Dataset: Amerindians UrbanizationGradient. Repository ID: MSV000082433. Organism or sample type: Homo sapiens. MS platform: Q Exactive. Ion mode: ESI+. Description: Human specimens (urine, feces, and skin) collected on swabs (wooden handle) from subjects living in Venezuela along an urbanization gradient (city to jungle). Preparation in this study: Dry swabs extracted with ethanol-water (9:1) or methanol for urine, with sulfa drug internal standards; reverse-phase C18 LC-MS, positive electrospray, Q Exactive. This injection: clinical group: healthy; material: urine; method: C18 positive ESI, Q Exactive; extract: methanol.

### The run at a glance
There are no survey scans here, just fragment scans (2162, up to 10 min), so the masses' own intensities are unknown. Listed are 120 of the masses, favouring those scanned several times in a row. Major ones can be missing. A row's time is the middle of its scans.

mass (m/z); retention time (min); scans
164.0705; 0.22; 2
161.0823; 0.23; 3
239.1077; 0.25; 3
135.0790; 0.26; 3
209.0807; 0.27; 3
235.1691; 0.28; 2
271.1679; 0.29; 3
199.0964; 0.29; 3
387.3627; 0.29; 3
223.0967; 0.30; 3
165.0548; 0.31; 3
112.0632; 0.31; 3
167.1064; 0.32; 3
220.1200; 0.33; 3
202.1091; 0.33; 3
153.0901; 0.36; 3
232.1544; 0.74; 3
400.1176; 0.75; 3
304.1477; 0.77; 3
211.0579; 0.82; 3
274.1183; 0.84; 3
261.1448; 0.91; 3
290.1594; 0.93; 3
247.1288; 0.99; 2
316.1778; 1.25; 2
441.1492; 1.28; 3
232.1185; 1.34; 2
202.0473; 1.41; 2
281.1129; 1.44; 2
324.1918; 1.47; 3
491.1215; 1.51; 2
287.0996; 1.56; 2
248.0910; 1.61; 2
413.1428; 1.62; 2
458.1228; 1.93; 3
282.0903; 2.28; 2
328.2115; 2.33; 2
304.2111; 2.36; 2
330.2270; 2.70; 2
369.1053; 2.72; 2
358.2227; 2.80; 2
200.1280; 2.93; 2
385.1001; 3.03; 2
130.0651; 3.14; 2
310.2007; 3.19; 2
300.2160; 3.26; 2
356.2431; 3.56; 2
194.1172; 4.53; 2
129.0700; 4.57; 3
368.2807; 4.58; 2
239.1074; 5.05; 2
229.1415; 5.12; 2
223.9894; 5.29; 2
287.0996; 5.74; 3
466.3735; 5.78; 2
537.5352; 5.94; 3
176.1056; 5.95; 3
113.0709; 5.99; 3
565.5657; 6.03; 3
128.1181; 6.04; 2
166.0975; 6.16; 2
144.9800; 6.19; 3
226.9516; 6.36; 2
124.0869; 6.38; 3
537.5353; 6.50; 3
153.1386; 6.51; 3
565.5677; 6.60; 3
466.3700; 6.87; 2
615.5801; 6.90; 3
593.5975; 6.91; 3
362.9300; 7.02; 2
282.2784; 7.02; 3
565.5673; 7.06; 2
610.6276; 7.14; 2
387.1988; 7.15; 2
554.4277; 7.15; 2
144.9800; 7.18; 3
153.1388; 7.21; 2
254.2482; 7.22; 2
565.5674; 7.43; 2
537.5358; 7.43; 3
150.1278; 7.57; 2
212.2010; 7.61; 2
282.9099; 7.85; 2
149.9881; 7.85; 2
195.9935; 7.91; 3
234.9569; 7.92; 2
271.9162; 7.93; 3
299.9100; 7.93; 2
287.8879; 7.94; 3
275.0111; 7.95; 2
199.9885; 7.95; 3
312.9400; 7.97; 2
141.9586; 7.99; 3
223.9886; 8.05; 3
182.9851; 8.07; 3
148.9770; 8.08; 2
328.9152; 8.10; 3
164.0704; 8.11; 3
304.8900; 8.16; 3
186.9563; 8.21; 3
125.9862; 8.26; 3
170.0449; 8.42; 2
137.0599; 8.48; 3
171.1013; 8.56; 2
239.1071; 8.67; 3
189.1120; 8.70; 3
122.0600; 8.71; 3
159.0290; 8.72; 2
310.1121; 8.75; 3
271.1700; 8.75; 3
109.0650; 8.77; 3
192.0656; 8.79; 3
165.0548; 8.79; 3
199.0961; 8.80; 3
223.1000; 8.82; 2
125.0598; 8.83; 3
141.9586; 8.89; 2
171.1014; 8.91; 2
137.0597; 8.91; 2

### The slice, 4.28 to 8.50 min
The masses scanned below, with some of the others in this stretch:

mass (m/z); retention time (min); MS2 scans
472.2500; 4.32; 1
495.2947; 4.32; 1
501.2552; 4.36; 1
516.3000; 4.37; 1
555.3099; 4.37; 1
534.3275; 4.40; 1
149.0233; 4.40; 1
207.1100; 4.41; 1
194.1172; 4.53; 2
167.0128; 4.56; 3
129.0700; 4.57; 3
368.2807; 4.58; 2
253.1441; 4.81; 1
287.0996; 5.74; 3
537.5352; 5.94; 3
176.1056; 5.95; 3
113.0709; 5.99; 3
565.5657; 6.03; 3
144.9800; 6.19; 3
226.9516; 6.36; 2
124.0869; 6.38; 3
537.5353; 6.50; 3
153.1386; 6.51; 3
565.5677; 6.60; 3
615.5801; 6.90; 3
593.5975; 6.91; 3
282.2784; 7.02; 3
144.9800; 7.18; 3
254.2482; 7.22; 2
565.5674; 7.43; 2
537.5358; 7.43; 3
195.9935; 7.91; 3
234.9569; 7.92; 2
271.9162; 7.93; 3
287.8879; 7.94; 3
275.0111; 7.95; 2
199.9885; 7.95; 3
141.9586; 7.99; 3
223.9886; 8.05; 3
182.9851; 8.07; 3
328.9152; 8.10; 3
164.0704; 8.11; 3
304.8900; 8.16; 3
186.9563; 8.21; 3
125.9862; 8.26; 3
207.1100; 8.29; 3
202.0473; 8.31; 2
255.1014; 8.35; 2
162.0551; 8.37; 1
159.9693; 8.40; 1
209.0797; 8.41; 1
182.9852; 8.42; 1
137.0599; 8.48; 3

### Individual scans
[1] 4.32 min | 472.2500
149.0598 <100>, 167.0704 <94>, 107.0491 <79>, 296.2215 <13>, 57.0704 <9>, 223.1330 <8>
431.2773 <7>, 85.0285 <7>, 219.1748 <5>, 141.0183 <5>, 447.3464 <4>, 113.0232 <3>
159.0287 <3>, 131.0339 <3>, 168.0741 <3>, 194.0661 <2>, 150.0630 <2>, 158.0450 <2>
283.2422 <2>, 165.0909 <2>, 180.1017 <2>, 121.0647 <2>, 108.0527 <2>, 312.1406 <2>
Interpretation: Fragments with one fitting formula: 107.0491 C7H7O+, 85.0285 C4H5O2+, 57.0704 C4H9+. Formula: undetermined. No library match.

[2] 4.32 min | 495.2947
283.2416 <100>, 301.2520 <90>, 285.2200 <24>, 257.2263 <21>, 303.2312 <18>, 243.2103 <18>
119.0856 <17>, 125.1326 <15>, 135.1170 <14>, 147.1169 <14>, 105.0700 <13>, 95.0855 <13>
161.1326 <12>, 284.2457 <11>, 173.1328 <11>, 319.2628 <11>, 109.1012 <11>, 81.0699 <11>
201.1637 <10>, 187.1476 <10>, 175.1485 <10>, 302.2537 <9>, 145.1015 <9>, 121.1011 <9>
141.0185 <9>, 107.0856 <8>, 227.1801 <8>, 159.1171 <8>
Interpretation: C27H43O8+; most likely C27H42O8 as [M+H]+. No structure assigned. Confidence 0.73.
Candidates for C27H42O8 [M+H]+, with the chance of each: CC(=O)C1CCC2C3CCC4CC(OC5OC(C(=O)O)C(O)C(O)C5O)CCC4(C)C3CCC12C (in silico) 19% | none of these 81%
Annotated peaks: m/z 319.2628 C21H35O2+ | m/z 303.2312 C20H31O2+ | m/z 301.2520 C21H33O+ | m/z 285.2200 C20H29O+ | m/z 283.2416 C21H31+ | m/z 257.2263 C19H29+ | m/z 243.2103 C18H27+ | m/z 227.1801 C17H23+ | m/z 201.1637 C15H21+ | m/z 187.1476 C14H19+ | m/z 175.1485 C13H19+ | m/z 173.1328 C13H17+ | m/z 161.1326 C12H17+ | m/z 159.1171 C12H15+ | m/z 147.1169 C11H15+ | m/z 145.1015 C11H13+ | m/z 141.0185 C6H5O4+ | m/z 135.1170 C10H15+ | m/z 125.1326 C9H17+ | m/z 121.1011 C9H13+ | m/z 119.0856 C9H11+ | m/z 109.1012 C8H13+ | m/z 107.0856 C8H11+ | m/z 105.0700 C8H9+ | m/z 95.0855 C7H11+ | m/z 81.0699 C6H9+

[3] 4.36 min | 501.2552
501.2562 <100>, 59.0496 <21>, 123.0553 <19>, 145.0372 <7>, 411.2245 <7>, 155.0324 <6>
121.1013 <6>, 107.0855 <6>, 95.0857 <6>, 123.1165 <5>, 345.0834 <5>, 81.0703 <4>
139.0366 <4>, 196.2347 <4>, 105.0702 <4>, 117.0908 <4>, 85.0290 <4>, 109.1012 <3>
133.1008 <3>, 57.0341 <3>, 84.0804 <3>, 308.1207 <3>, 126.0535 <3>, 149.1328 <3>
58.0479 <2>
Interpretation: Fragments with one fitting formula: 149.1328 C11H17+, 133.1008 C10H13+, 123.1165 C9H15+, 121.1013 C9H13+, 109.1012 C8H13+, 107.0855 C8H11+, 105.0702 C8H9+, 95.0857 C7H11+, 85.0290 C4H5O2+, 84.0804 C5H10N+, 81.0703 C6H9+, 59.0496 C3H7O+, 57.0341 C3H5O+. Tentative formulas, best first: C22H37N4O9+, score 0.08. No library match.

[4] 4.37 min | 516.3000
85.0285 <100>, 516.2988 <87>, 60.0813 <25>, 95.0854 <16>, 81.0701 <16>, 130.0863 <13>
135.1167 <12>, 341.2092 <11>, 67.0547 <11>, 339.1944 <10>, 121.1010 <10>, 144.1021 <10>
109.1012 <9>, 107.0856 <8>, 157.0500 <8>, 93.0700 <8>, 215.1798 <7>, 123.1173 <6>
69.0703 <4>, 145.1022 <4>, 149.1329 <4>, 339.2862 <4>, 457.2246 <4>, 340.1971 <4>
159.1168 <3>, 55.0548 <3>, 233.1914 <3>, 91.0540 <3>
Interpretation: Fragments with one fitting formula: 144.1021 C7H14NO2+, 135.1167 C10H15+, 123.1173 C9H15+, 121.1010 C9H13+, 109.1012 C8H13+, 107.0856 C8H11+, 95.0854 C7H11+, 93.0700 C7H9+, 85.0285 C4H5O2+, 81.0701 C6H9+, 67.0547 C5H7+, 60.0813 C3H10N+. Formula: undetermined. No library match.

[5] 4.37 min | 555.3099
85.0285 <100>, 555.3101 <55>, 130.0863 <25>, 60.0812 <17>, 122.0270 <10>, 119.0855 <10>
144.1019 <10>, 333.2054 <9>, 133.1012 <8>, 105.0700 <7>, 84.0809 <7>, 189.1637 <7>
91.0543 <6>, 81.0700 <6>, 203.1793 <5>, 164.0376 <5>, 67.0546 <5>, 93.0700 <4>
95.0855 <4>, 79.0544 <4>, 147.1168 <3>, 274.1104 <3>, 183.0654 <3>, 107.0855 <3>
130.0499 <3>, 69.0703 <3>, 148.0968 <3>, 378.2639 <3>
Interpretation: Fragments with one fitting formula: 133.1012 C10H13+, 130.0863 C6H12NO2+, 119.0855 C9H11+, 105.0700 C8H9+, 91.0543 C7H7+, 85.0285 C4H5O2+, 84.0809 C5H10N+, 81.0700 C6H9+, 60.0812 C3H10N+. Tentative formulas, best first: C28H47N2O7S+, score 0.27. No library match.

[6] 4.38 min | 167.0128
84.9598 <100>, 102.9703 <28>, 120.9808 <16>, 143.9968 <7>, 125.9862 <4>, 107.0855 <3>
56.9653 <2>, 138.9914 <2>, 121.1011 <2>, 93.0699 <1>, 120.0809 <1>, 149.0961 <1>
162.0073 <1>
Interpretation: Likely inorganic or metal-containing ion. Confidence 0.80.

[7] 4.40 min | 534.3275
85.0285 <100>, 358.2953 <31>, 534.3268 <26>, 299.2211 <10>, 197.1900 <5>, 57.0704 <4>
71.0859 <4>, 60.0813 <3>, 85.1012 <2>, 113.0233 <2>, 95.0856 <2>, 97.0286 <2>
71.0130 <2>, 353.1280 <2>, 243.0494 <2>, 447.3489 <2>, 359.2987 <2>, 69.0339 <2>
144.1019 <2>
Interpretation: Best ion formula, uncertain: C26H48NO10+. A better scan would help confirm this. Confidence 0.59.
Annotated peaks: m/z 534.3268 C26H48NO10+ precursor | m/z 358.2953 C20H40NO4+ | m/z 299.2211 C17H31O4+ | m/z 197.1900 C13H25O+ | m/z 85.0285 C4H5O2+ | m/z 71.0859 C5H11+ | m/z 57.0704 C4H9+

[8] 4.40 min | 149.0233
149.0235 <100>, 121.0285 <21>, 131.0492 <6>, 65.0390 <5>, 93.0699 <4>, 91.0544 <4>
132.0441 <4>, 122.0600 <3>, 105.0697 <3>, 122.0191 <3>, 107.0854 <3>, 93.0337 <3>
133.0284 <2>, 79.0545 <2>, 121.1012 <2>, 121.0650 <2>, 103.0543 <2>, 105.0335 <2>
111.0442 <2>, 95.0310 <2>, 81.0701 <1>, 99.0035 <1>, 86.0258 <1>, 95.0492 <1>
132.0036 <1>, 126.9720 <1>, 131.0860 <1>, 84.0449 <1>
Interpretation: Composition C8H5O3+; not identified further.

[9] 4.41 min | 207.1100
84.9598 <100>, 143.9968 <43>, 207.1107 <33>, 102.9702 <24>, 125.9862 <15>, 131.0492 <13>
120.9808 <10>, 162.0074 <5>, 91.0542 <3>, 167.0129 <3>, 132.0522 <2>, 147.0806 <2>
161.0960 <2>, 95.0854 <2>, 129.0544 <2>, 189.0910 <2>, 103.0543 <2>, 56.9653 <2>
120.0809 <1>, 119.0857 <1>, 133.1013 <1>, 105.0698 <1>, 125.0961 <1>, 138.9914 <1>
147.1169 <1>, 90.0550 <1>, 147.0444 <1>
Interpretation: Best ion formula, uncertain: C9H16N2NaO2+. This ion alone may not settle the call. Much of the strong signal is not assigned to this ion.

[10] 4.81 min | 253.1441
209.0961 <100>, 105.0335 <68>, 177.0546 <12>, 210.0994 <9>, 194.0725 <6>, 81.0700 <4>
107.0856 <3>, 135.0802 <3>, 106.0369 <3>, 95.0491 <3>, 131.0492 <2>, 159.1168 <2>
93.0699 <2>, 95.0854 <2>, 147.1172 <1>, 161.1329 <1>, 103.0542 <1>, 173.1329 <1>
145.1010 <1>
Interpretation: Best ion formula, uncertain: C14H21O4+. A better scan would help confirm this. Much of the strong signal is not assigned to this ion.

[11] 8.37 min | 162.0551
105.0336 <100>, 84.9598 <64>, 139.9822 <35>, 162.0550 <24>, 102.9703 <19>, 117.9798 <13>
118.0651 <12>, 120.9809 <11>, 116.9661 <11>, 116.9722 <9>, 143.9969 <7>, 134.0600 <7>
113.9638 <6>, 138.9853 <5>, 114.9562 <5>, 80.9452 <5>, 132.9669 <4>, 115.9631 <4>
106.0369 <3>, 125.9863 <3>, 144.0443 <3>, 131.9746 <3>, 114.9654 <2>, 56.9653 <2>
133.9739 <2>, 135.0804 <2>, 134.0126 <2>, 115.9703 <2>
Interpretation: Best ion formula, uncertain: C9H8NO2+. Much of the strong signal is not assigned to this ion.

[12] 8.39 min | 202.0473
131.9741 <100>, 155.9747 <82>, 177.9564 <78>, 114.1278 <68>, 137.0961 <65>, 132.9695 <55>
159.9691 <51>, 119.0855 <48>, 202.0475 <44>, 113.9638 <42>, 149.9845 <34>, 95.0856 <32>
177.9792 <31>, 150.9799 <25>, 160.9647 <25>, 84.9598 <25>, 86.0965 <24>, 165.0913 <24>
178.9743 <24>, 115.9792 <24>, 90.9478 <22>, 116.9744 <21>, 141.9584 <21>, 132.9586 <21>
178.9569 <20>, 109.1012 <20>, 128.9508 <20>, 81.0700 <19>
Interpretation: Best ion formula, uncertain: C9H9NNaO3+. This ion alone may not settle the call. Much of the strong signal is not assigned to this ion.

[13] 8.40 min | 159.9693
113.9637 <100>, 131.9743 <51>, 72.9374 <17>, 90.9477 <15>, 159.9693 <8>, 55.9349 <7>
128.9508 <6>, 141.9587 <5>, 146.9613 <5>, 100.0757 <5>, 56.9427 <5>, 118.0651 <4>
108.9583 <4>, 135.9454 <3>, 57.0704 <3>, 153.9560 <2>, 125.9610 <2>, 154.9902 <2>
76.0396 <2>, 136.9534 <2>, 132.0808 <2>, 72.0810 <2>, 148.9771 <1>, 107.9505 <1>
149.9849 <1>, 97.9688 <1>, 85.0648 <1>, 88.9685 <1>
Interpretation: Likely inorganic or metal-containing ion. Confidence 0.80.

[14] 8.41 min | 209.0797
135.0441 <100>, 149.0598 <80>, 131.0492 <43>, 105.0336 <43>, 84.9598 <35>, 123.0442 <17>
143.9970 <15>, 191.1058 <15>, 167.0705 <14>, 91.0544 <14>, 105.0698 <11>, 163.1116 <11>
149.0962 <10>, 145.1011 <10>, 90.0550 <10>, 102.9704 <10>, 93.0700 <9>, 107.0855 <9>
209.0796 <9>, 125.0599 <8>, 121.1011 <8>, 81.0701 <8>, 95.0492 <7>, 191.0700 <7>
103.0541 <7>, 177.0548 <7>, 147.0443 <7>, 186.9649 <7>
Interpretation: Best ion formula, uncertain: C11H13O4+. A better scan would help confirm this. Confidence 0.83.
Annotated peaks: m/z 209.0796 C11H13O4+ precursor | m/z 191.0700 C11H11O3+ | m/z 177.0548 C10H9O3+ | m/z 167.0705 C9H11O3+ | m/z 149.0598 C9H9O2+ | m/z 147.0443 C9H7O2+ | m/z 135.0441 C8H7O2+ | m/z 131.0492 C9H7O+ | m/z 125.0599 C7H9O2+ | m/z 123.0442 C7H7O2+ | m/z 121.1011 C9H13+ | m/z 107.0855 C8H11+ | m/z 105.0698 C8H9+ | m/z 105.0336 C7H5O+ | m/z 103.0541 C8H7+ | m/z 95.0492 C6H7O+ | m/z 93.0700 C7H9+ | m/z 91.0544 C7H7+ | m/z 81.0701 C6H9+

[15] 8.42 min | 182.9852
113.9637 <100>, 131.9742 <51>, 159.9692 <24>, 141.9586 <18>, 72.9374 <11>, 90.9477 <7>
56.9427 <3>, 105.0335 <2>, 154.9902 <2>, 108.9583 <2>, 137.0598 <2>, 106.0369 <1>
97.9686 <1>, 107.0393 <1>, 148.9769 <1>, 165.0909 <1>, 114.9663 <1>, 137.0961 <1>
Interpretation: Likely inorganic or metal-containing ion. Confidence 0.80.

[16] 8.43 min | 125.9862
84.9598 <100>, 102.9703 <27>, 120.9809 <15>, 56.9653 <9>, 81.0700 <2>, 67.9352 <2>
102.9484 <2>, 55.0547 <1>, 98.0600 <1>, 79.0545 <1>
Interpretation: Probably not a sample metabolite as such: calcium adduct ion, CaC3H4NO2+. Confidence 0.65.

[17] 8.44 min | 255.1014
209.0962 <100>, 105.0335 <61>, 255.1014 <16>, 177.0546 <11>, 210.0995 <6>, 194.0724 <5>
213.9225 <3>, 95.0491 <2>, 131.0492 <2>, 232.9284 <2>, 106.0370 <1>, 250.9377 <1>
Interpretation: Level 2: Ketoprofen | C16H14O3 | [M+H]+ | CC(C(=O)O)c1cccc(C(=O)c2ccccc2)c1.
Annotated peaks: m/z 255.1014 C16H15O3+ precursor | m/z 209.0962 C15H13O+ | m/z 177.0546 C10H9O3+ (*C(=O)c1cccc(C(C)C(=O)O)c1) | m/z 131.0492 C9H7O+ | m/z 105.0335 C7H5O+ benzoyl

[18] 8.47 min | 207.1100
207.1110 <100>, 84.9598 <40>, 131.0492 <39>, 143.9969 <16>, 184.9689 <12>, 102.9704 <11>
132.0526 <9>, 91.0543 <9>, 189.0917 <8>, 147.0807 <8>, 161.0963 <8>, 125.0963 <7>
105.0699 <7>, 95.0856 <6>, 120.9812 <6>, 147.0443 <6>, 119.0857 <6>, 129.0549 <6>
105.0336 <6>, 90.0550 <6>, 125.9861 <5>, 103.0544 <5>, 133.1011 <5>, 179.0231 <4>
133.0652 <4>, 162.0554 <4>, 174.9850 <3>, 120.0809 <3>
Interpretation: Composition C9H16N2NaO2+; not identified further. This ion alone may not settle the call. Much of the strong signal is not assigned to this ion.

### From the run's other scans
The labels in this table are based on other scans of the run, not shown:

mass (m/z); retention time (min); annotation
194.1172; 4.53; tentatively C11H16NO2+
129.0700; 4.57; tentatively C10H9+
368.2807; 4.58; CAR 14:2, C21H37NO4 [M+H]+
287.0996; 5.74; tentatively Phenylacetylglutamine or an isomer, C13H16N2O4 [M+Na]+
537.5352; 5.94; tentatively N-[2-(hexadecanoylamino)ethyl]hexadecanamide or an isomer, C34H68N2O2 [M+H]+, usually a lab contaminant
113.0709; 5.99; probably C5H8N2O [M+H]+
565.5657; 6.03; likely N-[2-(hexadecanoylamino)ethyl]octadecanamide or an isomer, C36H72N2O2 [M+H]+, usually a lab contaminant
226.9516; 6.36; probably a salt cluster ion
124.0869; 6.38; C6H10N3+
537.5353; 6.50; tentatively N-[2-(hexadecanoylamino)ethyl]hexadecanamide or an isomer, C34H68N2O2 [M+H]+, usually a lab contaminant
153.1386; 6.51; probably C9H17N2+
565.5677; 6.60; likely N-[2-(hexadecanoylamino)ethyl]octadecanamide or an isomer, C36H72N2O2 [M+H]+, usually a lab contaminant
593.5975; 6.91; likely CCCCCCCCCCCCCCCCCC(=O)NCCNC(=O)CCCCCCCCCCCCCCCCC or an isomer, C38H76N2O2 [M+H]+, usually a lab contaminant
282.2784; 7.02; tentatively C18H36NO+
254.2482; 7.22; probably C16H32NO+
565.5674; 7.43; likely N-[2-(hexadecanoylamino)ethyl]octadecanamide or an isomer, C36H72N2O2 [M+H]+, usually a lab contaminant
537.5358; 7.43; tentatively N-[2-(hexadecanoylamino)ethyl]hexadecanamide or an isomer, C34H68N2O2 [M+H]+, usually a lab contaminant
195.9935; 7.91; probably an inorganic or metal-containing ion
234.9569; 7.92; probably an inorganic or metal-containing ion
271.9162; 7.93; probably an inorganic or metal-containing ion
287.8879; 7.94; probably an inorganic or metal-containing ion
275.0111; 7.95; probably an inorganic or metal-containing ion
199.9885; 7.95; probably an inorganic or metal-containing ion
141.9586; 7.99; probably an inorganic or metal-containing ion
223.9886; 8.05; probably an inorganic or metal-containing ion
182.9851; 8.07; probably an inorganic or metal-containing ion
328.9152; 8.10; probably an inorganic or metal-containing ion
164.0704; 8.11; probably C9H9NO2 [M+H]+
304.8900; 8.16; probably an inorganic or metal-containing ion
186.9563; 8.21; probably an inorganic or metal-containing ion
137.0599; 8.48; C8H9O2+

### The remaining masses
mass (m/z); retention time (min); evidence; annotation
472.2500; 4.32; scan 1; unlabelled
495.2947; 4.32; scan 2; probably C27H42O8 [M+H]+
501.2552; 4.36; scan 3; unlabelled
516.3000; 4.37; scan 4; unlabelled
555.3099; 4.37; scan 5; unlabelled
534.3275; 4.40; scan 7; tentatively C26H48NO10+
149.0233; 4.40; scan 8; probably C8H5O3+
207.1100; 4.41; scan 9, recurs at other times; tentatively C9H16N2NaO2+ (the spectrum may be mixed) (perhaps background, or a peak's tail)
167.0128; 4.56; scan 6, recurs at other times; probably an inorganic or metal-containing ion (perhaps background, or a peak's tail)
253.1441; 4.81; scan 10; tentatively C14H21O4+ (the spectrum may be mixed)
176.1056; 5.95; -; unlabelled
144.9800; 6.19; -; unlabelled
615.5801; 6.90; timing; probably [M+Na]+ of the molecule that gives 593.5975 (C38H76N2O2), usually a lab contaminant
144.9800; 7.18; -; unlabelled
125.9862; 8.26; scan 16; probably a calcium adduct ion
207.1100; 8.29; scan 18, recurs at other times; probably C9H16N2NaO2+ (the spectrum may be mixed) (perhaps background, or a peak's tail)
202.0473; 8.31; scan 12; tentatively C9H9NNaO3+ (the spectrum may be mixed)
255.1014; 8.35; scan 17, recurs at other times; putatively Ketoprofen, C16H14O3 [M+H]+ (perhaps background, or a peak's tail)
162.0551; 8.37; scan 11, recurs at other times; tentatively C9H8NO2+ (the spectrum may be mixed) (perhaps background, or a peak's tail)
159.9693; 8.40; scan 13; probably an inorganic or metal-containing ion
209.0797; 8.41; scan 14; tentatively C11H13O4+
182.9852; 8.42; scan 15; probably an inorganic or metal-containing ion

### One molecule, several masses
- At 6.91 min, 2 masses probably come from one molecule, likely CCCCCCCCCCCCCCCCCC(=O)NCCNC(=O)CCCCCCCCCCCCCCCCC or an isomer (C38H76N2O2), usually a lab contaminant: 593.5975 [M+H]+ and 615.5801 [M+Na]+.